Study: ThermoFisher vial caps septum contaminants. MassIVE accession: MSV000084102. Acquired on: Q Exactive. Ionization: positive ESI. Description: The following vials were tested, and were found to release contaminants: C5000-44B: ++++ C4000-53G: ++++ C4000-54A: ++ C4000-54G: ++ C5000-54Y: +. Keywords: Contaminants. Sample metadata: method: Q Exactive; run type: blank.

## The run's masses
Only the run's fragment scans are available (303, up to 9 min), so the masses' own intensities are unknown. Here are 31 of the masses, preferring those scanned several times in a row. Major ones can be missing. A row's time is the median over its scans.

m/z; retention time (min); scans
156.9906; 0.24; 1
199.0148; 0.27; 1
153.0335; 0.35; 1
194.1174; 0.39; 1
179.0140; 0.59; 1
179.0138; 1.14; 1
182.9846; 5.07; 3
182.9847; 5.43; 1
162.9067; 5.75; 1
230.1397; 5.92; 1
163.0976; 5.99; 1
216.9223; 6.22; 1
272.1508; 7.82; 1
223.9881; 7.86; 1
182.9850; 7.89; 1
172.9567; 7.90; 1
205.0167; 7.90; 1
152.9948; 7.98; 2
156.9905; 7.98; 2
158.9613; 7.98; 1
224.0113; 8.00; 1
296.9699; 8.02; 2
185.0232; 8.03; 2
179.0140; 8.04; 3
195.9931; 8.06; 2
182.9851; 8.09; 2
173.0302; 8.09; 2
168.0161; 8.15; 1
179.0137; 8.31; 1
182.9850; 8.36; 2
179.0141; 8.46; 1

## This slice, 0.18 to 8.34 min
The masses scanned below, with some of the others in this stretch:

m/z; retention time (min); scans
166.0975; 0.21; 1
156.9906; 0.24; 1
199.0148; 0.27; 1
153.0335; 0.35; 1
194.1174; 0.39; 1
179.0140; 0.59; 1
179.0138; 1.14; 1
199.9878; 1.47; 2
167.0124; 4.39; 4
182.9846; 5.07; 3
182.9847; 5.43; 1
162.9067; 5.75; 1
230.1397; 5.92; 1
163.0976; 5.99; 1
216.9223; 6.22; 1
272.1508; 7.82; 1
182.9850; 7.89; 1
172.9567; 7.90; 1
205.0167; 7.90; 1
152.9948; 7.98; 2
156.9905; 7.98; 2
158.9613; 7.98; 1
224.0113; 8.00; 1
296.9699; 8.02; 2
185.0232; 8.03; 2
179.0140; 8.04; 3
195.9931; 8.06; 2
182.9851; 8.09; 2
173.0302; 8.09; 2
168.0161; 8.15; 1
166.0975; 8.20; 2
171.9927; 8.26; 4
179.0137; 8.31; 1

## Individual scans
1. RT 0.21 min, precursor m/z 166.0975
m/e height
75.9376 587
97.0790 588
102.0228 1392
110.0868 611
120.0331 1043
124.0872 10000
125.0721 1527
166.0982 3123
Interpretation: Precursor loses C2H2O to 124.0872. Likely formula C8H11N3O ([M+H]+, ion C8H12N3O+). A better scan would help confirm this. (p = 0.81)

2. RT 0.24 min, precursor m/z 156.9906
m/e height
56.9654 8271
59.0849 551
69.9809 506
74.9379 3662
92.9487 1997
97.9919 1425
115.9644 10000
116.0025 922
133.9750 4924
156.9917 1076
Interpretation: Reads as inorganic or metal-containing ion. (p = 0.80)

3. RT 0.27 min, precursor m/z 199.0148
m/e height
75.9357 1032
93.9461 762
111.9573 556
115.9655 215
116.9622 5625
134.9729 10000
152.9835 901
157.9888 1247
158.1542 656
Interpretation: Reads as inorganic or metal-containing ion. (p = 0.80)

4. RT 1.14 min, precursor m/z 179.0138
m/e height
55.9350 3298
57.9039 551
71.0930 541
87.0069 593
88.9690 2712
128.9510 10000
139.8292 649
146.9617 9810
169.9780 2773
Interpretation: Reads as inorganic or metal-containing ion. (p = 0.80)

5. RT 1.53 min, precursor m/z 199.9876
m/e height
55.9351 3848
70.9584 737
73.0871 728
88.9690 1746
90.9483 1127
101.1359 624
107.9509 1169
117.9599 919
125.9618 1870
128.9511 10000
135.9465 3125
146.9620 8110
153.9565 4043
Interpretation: Reads as inorganic or metal-containing ion. (p = 0.80)

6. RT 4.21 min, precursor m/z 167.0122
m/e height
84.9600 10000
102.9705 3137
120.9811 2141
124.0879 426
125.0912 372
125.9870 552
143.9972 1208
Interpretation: Reads as inorganic or metal-containing ion. (p = 0.80)

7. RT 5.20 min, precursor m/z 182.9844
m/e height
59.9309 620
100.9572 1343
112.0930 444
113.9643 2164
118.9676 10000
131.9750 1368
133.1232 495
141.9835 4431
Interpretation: Reads as inorganic or metal-containing ion. (p = 0.80)

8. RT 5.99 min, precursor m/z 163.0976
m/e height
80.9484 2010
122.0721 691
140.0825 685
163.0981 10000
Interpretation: Best ion formula, uncertain: C8H11N4+. A better scan would help confirm this.

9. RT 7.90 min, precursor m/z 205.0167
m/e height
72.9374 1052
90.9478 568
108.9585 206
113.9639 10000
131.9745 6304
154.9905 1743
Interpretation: Reads as inorganic or metal-containing ion. (p = 0.80)

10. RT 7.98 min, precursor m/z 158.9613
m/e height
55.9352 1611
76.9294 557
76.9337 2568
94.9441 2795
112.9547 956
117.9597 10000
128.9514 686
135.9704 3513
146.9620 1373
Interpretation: Reads as salt cluster ion. (p = 0.80)

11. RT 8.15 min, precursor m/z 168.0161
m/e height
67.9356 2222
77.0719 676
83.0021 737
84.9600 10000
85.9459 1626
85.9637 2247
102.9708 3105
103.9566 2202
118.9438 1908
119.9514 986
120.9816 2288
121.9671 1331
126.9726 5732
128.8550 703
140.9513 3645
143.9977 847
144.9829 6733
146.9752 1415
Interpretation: Reads as inorganic or metal-containing ion. (p = 0.80)

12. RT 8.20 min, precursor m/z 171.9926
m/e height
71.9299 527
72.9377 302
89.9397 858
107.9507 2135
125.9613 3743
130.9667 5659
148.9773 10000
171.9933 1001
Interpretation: Reads as inorganic or metal-containing ion. (p = 0.80)

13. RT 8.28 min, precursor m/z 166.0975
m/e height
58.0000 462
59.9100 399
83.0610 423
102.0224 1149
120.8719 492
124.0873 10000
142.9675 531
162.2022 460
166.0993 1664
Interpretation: Precursor loses C2H2O to 124.0873. Likely formula C8H11N3O ([M+H]+, ion C8H12N3O+). A better scan would help confirm this. (p = 0.86).
Possible structures for C8H11N3O [M+H]+ (probability):
  CC(=O)Nc1cc(C)cc(N)n1 (in silico), p=0.06
  CC(=O)Nc1ccc(C)c(N)n1 (in silico), p=0.03
  CC(=O)Nc1nc(N)ccc1C (in silico), p=0.03
  other, p=0.88

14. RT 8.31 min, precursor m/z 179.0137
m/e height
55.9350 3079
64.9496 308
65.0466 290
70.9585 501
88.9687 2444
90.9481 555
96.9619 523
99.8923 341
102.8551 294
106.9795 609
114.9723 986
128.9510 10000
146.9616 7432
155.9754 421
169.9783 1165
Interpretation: Reads as inorganic or metal-containing ion. (p = 0.80)

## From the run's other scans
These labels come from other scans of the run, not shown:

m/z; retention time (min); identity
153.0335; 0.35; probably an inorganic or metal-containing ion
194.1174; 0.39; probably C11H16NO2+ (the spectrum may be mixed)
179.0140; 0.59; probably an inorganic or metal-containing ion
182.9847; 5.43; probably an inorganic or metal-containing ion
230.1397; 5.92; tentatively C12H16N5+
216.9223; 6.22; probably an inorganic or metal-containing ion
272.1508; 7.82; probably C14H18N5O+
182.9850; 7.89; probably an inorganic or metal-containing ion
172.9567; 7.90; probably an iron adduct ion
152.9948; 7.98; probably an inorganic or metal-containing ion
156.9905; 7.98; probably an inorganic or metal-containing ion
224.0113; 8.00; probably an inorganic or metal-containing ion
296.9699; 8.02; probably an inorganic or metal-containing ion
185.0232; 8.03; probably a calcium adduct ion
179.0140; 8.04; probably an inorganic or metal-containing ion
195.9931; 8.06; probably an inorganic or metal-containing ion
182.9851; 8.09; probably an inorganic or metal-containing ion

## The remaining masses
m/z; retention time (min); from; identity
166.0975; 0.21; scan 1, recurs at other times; probably C8H11N3O [M+H]+ (perhaps background, or a peak's tail)
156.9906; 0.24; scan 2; probably an inorganic or metal-containing ion
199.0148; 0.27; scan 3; probably an inorganic or metal-containing ion
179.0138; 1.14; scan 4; probably an inorganic or metal-containing ion
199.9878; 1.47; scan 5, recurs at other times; probably an inorganic or metal-containing ion (perhaps background, or a peak's tail)
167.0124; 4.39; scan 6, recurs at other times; probably an inorganic or metal-containing ion (perhaps background, or a peak's tail)
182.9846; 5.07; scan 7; probably an inorganic or metal-containing ion
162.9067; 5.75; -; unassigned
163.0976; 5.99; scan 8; tentatively C8H11N4+
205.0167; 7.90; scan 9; probably an inorganic or metal-containing ion
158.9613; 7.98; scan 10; probably a salt cluster ion
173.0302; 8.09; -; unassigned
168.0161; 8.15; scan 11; probably an inorganic or metal-containing ion
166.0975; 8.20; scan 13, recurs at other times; probably C8H11N3O [M+H]+ (perhaps background, or a peak's tail)
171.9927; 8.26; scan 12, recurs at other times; probably an inorganic or metal-containing ion (perhaps background, or a peak's tail)
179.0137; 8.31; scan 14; probably an inorganic or metal-containing ion